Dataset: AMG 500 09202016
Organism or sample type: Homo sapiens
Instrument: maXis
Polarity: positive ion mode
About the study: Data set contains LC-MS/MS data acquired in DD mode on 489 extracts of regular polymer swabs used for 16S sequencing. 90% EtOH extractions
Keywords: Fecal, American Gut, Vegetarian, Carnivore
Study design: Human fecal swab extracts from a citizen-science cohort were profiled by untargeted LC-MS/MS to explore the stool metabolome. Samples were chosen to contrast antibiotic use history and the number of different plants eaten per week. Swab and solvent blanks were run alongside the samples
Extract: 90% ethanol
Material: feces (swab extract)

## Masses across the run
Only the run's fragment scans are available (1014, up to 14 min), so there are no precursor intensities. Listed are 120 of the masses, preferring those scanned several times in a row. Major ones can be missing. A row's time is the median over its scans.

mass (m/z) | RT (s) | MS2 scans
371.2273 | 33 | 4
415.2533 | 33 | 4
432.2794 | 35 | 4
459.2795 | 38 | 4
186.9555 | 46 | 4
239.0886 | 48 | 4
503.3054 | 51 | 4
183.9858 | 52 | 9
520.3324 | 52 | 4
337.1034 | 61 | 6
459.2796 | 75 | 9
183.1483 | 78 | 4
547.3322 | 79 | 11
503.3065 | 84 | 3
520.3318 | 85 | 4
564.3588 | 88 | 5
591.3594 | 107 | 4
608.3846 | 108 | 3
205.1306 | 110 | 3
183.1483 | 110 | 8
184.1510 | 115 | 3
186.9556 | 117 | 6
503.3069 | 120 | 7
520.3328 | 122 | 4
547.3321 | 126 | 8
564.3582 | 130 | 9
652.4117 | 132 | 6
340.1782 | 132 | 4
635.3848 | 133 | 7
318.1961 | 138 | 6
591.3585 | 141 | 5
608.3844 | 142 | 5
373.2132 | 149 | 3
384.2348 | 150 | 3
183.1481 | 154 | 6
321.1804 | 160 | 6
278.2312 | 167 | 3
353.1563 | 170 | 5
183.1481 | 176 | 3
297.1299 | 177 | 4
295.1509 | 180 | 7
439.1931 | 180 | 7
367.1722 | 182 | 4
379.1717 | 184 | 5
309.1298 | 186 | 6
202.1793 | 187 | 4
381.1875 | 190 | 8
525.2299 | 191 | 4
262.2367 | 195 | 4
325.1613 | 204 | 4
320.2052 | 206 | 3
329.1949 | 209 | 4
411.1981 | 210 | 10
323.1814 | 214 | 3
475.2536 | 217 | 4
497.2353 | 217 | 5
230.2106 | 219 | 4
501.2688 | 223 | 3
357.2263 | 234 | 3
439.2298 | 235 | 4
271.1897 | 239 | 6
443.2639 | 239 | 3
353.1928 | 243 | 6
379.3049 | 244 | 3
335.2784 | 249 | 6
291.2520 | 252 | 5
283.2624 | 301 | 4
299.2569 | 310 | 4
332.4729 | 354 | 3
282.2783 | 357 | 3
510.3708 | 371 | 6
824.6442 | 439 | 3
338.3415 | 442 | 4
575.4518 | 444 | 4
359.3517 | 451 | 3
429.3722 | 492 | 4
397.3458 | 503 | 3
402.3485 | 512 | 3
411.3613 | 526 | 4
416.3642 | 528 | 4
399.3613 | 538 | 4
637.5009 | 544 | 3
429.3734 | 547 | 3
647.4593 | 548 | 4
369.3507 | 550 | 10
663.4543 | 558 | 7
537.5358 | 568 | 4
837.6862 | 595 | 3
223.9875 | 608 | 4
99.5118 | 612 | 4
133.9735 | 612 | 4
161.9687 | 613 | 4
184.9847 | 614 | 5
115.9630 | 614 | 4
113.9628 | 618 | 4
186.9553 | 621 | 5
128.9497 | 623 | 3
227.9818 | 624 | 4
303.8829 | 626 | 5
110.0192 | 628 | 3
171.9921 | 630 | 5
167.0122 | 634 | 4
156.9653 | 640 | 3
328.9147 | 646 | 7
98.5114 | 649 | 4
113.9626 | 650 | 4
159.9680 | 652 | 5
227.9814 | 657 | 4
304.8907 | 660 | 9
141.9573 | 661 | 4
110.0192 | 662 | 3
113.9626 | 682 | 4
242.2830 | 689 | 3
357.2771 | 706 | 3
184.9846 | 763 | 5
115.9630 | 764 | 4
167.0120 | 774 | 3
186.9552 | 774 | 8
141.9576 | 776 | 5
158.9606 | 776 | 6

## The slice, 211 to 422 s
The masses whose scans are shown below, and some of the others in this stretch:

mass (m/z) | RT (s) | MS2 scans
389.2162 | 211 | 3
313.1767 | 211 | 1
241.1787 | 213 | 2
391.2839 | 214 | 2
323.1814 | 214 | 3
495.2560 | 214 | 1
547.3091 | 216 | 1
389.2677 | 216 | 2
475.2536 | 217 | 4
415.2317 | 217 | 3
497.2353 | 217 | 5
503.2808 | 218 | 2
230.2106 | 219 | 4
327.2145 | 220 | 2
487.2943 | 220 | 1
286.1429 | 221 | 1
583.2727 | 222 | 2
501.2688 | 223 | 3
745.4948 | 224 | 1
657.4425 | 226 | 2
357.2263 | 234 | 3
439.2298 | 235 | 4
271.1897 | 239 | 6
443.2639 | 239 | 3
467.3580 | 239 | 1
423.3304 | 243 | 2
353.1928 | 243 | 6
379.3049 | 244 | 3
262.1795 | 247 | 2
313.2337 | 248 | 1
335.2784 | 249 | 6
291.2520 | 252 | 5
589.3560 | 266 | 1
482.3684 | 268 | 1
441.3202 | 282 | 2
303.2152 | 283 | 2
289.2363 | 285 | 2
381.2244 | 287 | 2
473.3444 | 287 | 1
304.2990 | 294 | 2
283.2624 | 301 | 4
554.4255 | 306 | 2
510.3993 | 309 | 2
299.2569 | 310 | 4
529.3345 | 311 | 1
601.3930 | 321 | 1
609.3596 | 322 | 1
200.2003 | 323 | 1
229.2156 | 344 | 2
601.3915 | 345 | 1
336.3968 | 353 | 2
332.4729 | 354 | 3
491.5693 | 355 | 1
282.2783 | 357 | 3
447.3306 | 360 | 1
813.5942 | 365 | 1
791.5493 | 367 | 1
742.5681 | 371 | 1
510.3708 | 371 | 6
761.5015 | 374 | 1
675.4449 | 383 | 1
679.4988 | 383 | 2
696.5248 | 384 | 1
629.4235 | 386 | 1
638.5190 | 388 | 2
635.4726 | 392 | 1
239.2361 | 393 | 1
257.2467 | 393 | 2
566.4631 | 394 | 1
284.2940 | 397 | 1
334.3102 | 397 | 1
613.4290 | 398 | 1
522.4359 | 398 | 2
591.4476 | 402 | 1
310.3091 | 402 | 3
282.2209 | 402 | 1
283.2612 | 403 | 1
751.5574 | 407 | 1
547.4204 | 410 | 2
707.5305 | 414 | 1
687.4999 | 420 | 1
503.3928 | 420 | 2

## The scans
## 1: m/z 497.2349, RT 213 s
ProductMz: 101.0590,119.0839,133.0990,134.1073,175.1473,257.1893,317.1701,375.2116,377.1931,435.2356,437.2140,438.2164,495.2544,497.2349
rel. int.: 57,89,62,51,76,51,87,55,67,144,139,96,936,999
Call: Ion formula probably C23H38NaO10+.

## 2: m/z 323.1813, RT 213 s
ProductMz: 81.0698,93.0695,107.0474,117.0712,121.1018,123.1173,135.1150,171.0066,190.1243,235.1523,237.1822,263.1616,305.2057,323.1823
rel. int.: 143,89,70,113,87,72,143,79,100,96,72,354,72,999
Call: Ion formula probably C16H28NaO5+. A better scan would help confirm this.

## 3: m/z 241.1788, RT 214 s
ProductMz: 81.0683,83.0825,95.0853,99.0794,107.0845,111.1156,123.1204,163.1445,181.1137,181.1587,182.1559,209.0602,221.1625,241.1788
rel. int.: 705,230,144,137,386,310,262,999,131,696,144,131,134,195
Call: The ion is C14H25O3+. A better scan would help confirm this. Some main peaks are unassigned, so the spectrum may be mixed.

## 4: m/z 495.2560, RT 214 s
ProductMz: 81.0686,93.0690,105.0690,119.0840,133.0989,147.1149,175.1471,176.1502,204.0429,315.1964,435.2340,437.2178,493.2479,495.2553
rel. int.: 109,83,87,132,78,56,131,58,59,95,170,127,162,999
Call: Fragments with one fitting formula: 147.1149 C11H15+, 119.0840 C9H11+, 105.0690 C8H9+, 93.0690 C7H9+, 81.0686 C6H9+.

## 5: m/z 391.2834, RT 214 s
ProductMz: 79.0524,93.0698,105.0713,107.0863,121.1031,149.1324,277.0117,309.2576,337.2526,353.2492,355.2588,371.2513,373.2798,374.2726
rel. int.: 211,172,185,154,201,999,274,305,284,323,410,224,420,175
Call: The ion is C24H39O4+. A better scan would help confirm this.

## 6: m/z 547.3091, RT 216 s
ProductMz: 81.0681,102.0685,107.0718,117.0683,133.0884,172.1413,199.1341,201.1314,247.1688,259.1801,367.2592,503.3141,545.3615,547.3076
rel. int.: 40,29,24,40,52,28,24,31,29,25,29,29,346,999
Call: Fragments with one fitting formula: 117.0683 C9H9+.

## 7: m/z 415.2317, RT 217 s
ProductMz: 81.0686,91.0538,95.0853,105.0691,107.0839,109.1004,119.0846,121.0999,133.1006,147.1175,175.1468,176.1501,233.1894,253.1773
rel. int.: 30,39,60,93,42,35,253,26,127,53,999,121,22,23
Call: Likely formula C21H34O8 ([M+H]+, ion C21H35O8+). (p = 0.90).
Chance of each structure for C21H34O8 [M+H]+: CC(=O)OC(C)C=CC1=C(C)CC(OC2OC(CO)C(O)C(O)C2O)CC1(C)C (in silico), p=11% | none of these, p=89%
Fragment ions: m/z 95.0853 C7H11+ | m/z 105.0691 C8H9+ | m/z 107.0839 C8H11+ | m/z 119.0846 C9H11+ | m/z 133.1006 C10H13+ | m/z 175.1468 C13H19+

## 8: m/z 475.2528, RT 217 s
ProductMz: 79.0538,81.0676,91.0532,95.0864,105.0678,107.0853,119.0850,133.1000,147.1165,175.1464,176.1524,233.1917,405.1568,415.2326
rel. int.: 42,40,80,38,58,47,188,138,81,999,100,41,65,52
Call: Ion formula probably C23H39O10+. A better scan would help confirm this. (p = 0.68).
Fragment ions: m/z 79.0538 C6H7+ | m/z 91.0532 C7H7+ | m/z 107.0853 C8H11+ | m/z 119.0850 C9H11+ | m/z 133.1000 C10H13+ | m/z 147.1165 C11H15+ | m/z 175.1464 C13H19+

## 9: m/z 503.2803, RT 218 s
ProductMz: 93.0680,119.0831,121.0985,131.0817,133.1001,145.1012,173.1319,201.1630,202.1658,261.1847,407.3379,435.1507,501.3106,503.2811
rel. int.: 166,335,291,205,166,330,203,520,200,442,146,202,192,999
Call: Fragments with one fitting formula: 173.1319 C13H17+, 133.1001 C10H13+.

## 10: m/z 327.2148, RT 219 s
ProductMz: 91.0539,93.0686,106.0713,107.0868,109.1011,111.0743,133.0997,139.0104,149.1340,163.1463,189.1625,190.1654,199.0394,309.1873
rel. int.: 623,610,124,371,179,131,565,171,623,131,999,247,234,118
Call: Likely formula C18H30O5 ([M+H]+, ion C18H31O5+). A better scan would help confirm this. (p = 0.80).
Fragment ions: m/z 91.0539 C7H7+ | m/z 93.0686 C7H9+ | m/z 109.1011 C8H13+ | m/z 133.0997 C10H13+ | m/z 163.1463 C12H19+ | m/z 189.1625 C14H21+

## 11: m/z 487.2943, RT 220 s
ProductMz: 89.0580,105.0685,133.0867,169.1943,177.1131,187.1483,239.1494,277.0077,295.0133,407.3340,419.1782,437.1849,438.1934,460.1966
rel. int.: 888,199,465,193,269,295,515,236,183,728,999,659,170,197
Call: Likely formula C22H46O9S ([M+H]+, ion C22H47O9S+).

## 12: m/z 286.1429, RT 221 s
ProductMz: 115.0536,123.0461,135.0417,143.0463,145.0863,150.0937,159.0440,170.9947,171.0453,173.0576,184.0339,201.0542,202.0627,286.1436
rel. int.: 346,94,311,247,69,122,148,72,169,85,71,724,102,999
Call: Tentatively Piperine, O=C(C=CC=Cc1ccc2c(c1)OCO2)N1CCCCC1 (C17H19NO3, [M+H]+). (p = 0.54). Class: Benzodioxoles. A better scan would help confirm this.
Chance of each structure for C17H19NO3 [M+H]+: Piperine, O=C(C=CC=Cc1ccc2c(c1)OCO2)N1CCCCC1, p=54% | CC1CCCN1C(=O)C=CC=Cc1ccc2c(c1)OCO2, p=4% | none of these, p=42%
Fragment ions: m/z 115.0536 C9H7+ | m/z 173.0576 C11H9O2+ | m/z 201.0542 C12H9O3+ (loss of C5H11N) | m/z 202.0627 C15H8N+ | m/z 286.1436 C17H20NO3+ (precursor)

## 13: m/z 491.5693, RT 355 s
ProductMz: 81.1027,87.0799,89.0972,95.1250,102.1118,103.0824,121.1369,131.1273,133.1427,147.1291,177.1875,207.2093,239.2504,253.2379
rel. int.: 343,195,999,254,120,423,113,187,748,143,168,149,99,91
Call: Fragments with one fitting formula: 133.1427 C5H17N4+, 131.1273 C5H15N4+.

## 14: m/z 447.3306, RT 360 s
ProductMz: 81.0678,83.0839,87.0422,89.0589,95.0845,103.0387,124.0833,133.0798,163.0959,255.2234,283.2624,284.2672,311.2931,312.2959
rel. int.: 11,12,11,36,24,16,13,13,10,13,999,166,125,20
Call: Tentatively 2-[2-[2-(2-hexadecanoyloxyethoxy)ethoxy]ethoxy]acetic acid, CCCCCCCCCCCCCCCC(=O)OCCOCCOCCOCC(=O)O or a related isomer (C24H46O7, [M+H]+). (p = 0.68).
Fragment ions: m/z 283.2624 C18H35O2+ | m/z 311.2931 C20H39O2+

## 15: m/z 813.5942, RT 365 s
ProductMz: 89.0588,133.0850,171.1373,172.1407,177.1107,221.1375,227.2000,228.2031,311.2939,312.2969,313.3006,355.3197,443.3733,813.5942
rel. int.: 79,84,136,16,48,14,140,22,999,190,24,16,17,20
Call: Tentatively CCCCCCCCCCCCCCCCCC(=O)OCCOCCOCCOCCOCCOCCOCCOCCOCCOCCOCCOCCO or a related isomer (C42H84O14, [M+H]+). (p = 0.66). Class: Fatty Acyls.
Fragment ions: m/z 89.0588 C4H9O2+ | m/z 133.0850 C6H13O3+ | m/z 171.1373 C10H19O2+ | m/z 177.1107 C8H17O4+ | m/z 227.2000 C14H27O2+ | m/z 311.2939 C20H39O2+ | m/z 813.5942 C42H85O14+ (precursor)

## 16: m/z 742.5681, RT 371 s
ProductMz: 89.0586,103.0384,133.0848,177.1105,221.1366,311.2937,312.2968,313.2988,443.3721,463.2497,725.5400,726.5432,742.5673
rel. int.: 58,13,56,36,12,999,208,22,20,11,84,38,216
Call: Tentatively CCCCCCCCCCCCCCCCCC(=O)OCCOCCOCCOCCOCCOCCOCCOCCOCCOCCO or a related isomer (C38H76O12, [M+NH4]+). (p = 0.69). Class: Fatty Acyls.
Fragment ions: m/z 89.0586 C4H9O2+ | m/z 133.0848 C6H13O3+ | m/z 311.2937 C20H39O2+ | m/z 725.5400 C38H77O12+ (loss of NH3) | m/z 742.5673 C38H80NO12+ (precursor)

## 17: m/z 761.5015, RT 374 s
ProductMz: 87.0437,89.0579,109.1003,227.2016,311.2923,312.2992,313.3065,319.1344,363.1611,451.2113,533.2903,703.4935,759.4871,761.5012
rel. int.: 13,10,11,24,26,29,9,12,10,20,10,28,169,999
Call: Ion formula probably C38H74NaO13+.

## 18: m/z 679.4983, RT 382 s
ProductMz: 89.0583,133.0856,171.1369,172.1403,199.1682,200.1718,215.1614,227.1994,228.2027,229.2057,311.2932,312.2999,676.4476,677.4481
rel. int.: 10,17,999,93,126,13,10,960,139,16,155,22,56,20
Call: Likely CCCCCCCCCCCC(=O)OCCOCCOCCOCCOCCOCCOCCOCCOC(=O)CCCCCCC or a close isomer (C36H70O11, [M+H]+). (p = 0.74).
Fragment ions: m/z 171.1369 C10H19O2+ | m/z 199.1682 C12H23O2+ | m/z 227.1994 C14H27O2+ | m/z 311.2932 C20H39O2+

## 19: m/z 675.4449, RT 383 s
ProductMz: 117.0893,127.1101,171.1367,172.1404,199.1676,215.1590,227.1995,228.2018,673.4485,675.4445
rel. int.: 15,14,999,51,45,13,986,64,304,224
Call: Ion formula probably C34H66NaO11+. What was isolated is the M+2 isotope of that ion. (p = 0.60)

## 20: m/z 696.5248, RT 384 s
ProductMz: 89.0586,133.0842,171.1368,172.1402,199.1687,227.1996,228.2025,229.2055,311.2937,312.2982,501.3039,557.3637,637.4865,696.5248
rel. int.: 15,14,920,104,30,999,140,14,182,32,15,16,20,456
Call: Comes out with scan 18, and together they fit one molecule, C36H70O11, as [M+H]+ there and [M+NH4]+ here. Tentatively CCCCCCCCCCCC(=O)OCCOCCOCCOCCOCCOCCOCCOCCOC(=O)CCCCCCC or a related isomer (C36H70O11, [M+NH4]+). (p = 0.57). Class: Fatty Acyls.
Fragment ions: m/z 171.1368 C10H19O2+ | m/z 227.1996 C14H27O2+ | m/z 311.2937 C20H39O2+ | m/z 696.5248 C36H74NO11+ (precursor)

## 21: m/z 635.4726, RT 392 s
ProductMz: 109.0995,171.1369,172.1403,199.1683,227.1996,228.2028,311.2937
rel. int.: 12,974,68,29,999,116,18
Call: Tentatively CCCCCCCCCCCC(=O)OCCOCCOCCOCCOCCOCCOCCOC(=O)CCCCCCC or a related isomer (C34H66O10, [M+H]+). (p = 0.69).
Fragment ions: m/z 171.1369 C10H19O2+ | m/z 227.1996 C14H27O2+

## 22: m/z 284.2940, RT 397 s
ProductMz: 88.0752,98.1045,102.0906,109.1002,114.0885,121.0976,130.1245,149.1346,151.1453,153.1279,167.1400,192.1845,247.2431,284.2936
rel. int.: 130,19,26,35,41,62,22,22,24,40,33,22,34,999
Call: Likely formula C18H37NO ([M+H]+, ion C18H38NO+).

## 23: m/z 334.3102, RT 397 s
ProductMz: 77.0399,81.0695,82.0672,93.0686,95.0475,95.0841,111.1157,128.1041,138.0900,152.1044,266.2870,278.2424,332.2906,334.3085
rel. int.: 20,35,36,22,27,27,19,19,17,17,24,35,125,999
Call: Ion formula probably C22H40NO+.

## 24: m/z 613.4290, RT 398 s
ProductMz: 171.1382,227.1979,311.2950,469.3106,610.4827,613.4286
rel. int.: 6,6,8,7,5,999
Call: Ion formula probably C32H62NaO9+. A better scan would help confirm this.

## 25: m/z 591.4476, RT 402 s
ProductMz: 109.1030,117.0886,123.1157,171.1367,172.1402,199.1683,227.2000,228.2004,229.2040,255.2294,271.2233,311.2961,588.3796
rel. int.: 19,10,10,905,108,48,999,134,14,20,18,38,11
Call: Likely CCCCCCCCCCCC(=O)OCCOCCOCCOCCOCCOCCOC(=O)CCCCCCC or a close isomer (C32H62O9, [M+H]+). (p = 0.73).
Fragment ions: m/z 171.1367 C10H19O2+ | m/z 199.1683 C12H23O2+ | m/z 227.2000 C14H27O2+

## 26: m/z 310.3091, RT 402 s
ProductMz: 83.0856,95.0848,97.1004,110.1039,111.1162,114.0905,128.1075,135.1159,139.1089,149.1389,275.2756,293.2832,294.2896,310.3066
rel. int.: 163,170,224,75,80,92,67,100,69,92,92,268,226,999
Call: Likely the lipid FA 20:1 amide (C20H39NO, [M+H]+). (p = 0.75).
Fragment ions: m/z 83.0856 C6H11+ | m/z 95.0848 C7H11+ | m/z 97.1004 C7H13+ | m/z 111.1162 C8H15+ | m/z 114.0905 C6H12NO+ | m/z 135.1159 C10H15+ | m/z 293.2832 C20H37O+ (loss of NH3) | m/z 310.3066 C20H40NO+ (precursor)

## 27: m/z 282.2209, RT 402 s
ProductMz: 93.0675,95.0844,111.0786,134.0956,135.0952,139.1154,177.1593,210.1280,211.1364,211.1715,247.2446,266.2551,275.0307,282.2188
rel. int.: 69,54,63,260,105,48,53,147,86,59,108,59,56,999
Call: Likely formula C20H27N ([M+H]+, ion C20H28N+).

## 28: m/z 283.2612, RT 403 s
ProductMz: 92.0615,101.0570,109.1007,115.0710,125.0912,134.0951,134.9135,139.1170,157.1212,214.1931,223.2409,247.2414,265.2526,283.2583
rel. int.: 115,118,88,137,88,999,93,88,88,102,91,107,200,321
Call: The ion is C18H35O2+. A better scan would help confirm this.

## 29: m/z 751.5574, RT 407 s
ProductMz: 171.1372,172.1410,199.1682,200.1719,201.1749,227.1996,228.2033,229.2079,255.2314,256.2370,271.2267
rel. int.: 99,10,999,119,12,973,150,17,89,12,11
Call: Ion formula probably C40H79O12+. Another ion of the same compound would help confirm this. (p = 0.53).
Fragment ions: m/z 171.1372 C10H19O2+ | m/z 199.1682 C12H23O2+ | m/z 227.1996 C14H27O2+ | m/z 255.2314 C16H31O2+

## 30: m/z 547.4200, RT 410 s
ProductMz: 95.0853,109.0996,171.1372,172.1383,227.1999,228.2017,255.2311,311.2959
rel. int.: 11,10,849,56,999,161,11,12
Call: Tentatively CCCCCCCCCCCC(=O)OCCOCCOCCOCCOCCOC(=O)CCCCCCC or a related isomer (C30H58O8, [M+H]+). (p = 0.70). Class: Glycerolipids.
Fragment ions: m/z 171.1372 C10H19O2+ | m/z 227.1999 C14H27O2+

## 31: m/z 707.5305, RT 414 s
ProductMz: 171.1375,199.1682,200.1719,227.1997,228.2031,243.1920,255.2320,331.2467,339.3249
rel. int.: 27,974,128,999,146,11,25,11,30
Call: Likely CCCCCCCCCCCC(=O)OCCOCCOCCOCCOCCOCCOCCOCCOC(=O)CCCCCCCCC or a close isomer (C38H74O11, [M+H]+). (p = 0.75). Class: Glycerolipids.
Fragment ions: m/z 199.1682 C12H23O2+ | m/z 227.1997 C14H27O2+

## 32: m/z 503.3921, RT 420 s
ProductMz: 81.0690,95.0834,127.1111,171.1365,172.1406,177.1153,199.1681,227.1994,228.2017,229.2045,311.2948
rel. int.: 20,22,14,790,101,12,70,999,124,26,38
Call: Tentatively CCCCCCCCCCCC(=O)OCCOCCOCCOCCOC(=O)CCCCCCC or a related isomer (C28H54O7, [M+H]+). (p = 0.67).
Fragment ions: m/z 171.1365 C10H19O2+ | m/z 199.1681 C12H23O2+ | m/z 227.1994 C14H27O2+

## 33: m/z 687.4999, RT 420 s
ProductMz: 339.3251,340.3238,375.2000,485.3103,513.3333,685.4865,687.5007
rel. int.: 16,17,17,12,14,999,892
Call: Ion formula probably C36H72NaO10+. Another ion of the same compound would help confirm this.

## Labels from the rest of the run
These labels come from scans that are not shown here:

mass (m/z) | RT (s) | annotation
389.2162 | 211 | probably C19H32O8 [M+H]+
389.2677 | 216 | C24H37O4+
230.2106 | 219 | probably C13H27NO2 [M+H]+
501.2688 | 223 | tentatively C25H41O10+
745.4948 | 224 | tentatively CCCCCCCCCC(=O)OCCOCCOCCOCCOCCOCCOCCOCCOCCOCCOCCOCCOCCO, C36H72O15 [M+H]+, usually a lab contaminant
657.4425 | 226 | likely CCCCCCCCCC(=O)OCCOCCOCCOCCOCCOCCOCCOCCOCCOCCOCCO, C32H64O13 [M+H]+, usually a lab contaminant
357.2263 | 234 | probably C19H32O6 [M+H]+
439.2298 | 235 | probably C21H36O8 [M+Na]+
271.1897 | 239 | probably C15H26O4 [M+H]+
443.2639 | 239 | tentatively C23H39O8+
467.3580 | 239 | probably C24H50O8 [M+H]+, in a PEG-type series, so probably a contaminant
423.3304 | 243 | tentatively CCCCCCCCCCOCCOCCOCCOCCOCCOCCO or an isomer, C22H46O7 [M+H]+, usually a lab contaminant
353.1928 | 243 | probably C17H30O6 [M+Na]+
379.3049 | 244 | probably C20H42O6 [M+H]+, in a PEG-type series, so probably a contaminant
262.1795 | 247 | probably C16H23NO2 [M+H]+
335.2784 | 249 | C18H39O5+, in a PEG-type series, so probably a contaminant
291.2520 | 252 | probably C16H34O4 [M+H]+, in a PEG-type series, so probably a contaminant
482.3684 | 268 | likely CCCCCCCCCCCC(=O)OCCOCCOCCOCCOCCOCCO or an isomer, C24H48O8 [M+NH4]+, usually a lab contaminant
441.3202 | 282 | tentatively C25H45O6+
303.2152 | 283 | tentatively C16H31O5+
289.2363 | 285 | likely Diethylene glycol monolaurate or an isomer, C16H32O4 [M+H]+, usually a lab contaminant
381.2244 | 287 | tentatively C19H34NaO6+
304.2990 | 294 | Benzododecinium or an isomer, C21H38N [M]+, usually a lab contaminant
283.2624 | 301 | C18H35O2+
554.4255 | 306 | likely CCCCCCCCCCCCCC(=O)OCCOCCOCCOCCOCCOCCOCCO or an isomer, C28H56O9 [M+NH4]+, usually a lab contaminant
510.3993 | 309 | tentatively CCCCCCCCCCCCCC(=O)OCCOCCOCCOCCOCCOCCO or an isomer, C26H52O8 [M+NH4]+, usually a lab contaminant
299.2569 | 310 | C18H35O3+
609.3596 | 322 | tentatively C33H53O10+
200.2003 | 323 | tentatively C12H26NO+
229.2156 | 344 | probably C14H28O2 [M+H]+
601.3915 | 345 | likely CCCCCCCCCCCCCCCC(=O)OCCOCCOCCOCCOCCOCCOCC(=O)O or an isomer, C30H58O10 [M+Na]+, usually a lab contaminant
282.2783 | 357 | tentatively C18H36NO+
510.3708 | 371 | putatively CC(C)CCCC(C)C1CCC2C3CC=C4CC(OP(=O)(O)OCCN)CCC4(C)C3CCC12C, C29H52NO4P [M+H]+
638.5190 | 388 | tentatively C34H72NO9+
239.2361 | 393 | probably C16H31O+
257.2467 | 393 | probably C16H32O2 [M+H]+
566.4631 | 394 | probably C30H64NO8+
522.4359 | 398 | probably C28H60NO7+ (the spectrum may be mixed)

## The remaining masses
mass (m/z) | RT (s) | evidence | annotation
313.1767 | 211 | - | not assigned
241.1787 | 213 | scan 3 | probably C14H25O3+ (the spectrum may be mixed)
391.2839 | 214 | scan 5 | probably C24H39O4+
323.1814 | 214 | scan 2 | tentatively C16H28NaO5+
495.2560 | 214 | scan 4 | not assigned
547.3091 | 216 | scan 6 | not assigned
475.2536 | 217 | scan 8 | tentatively C23H39O10+
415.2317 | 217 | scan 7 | probably C21H34O8 [M+H]+
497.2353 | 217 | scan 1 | tentatively C23H38NaO10+
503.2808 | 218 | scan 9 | not assigned
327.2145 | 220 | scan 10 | probably C18H30O5 [M+H]+
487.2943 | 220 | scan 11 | probably C22H46O9S [M+H]+
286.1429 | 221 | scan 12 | tentatively Piperine, C17H19NO3 [M+H]+
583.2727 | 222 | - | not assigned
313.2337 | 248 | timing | probably [M+Na]+ of the molecule that gives 291.2520 (C16H34O4), in a PEG-type series, so probably a contaminant
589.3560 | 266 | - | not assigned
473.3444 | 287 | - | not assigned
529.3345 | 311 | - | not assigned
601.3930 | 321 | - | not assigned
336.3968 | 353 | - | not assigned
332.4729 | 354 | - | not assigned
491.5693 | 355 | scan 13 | not assigned
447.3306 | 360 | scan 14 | tentatively 2-[2-[2-(2-hexadecanoyloxyethoxy)ethoxy]ethoxy]acetic acid or an isomer, C24H46O7 [M+H]+, usually a lab contaminant
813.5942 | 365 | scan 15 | tentatively CCCCCCCCCCCCCCCCCC(=O)OCCOCCOCCOCCOCCOCCOCCOCCOCCOCCOCCOCCO or an isomer, C42H84O14 [M+H]+, usually a lab contaminant
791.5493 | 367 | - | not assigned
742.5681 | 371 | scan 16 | tentatively CCCCCCCCCCCCCCCCCC(=O)OCCOCCOCCOCCOCCOCCOCCOCCOCCOCCO or an isomer, C38H76O12 [M+NH4]+, usually a lab contaminant
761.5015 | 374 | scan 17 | tentatively C38H74NaO13+
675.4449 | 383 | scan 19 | perhaps an isotope peak of C34H66NaO11+
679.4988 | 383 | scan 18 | likely CCCCCCCCCCCC(=O)OCCOCCOCCOCCOCCOCCOCCOCCOC(=O)CCCCCCC or an isomer, C36H70O11 [M+H]+, usually a lab contaminant
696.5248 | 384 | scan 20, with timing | probably [M+NH4]+ of the molecule that gives 679.4988 (C36H70O11), usually a lab contaminant
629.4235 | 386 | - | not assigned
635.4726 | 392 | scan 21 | tentatively CCCCCCCCCCCC(=O)OCCOCCOCCOCCOCCOCCOCCOC(=O)CCCCCCC or an isomer, C34H66O10 [M+H]+, usually a lab contaminant
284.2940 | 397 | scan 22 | probably C18H37NO [M+H]+
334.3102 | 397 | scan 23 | tentatively C22H40NO+
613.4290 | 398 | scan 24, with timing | probably [M+Na]+ of the molecule that gives 591.4476 (C32H62O9), usually a lab contaminant
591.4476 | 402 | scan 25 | likely CCCCCCCCCCCC(=O)OCCOCCOCCOCCOCCOCCOC(=O)CCCCCCC or an isomer, C32H62O9 [M+H]+, usually a lab contaminant
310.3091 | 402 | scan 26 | likely FA 20:1 amide, C20H39NO [M+H]+, usually a lab contaminant
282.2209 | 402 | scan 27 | probably C20H27N [M+H]+
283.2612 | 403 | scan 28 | probably C18H35O2+
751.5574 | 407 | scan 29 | tentatively C40H79O12+
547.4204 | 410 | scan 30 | tentatively CCCCCCCCCCCC(=O)OCCOCCOCCOCCOCCOC(=O)CCCCCCC or an isomer, C30H58O8 [M+H]+, usually a lab contaminant
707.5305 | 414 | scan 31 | likely CCCCCCCCCCCC(=O)OCCOCCOCCOCCOCCOCCOCCOCCOC(=O)CCCCCCCCC or an isomer, C38H74O11 [M+H]+, usually a lab contaminant
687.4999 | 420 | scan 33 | tentatively C36H72NaO10+
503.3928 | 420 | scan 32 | tentatively CCCCCCCCCCCC(=O)OCCOCCOCCOCCOC(=O)CCCCCCC or an isomer, C28H54O7 [M+H]+, usually a lab contaminant

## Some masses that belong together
- At 252 s, 2 masses probably come from one molecule, C16H34O4, in a PEG-type series, so probably a contaminant: 291.2520 [M+H]+ and 313.2337 [M+Na]+.
- At 383 s, 2 masses probably come from one molecule, likely CCCCCCCCCCCC(=O)OCCOCCOCCOCCOCCOCCOCCOCCOC(=O)CCCCCCC or an isomer (C36H70O11), usually a lab contaminant: 679.4988 [M+H]+ and 696.5248 [M+NH4]+.
- At 402 s, 2 masses probably come from one molecule, likely CCCCCCCCCCCC(=O)OCCOCCOCCOCCOCCOCCOC(=O)CCCCCCC or an isomer (C32H62O9), usually a lab contaminant: 591.4476 [M+H]+ and 613.4290 [M+Na]+.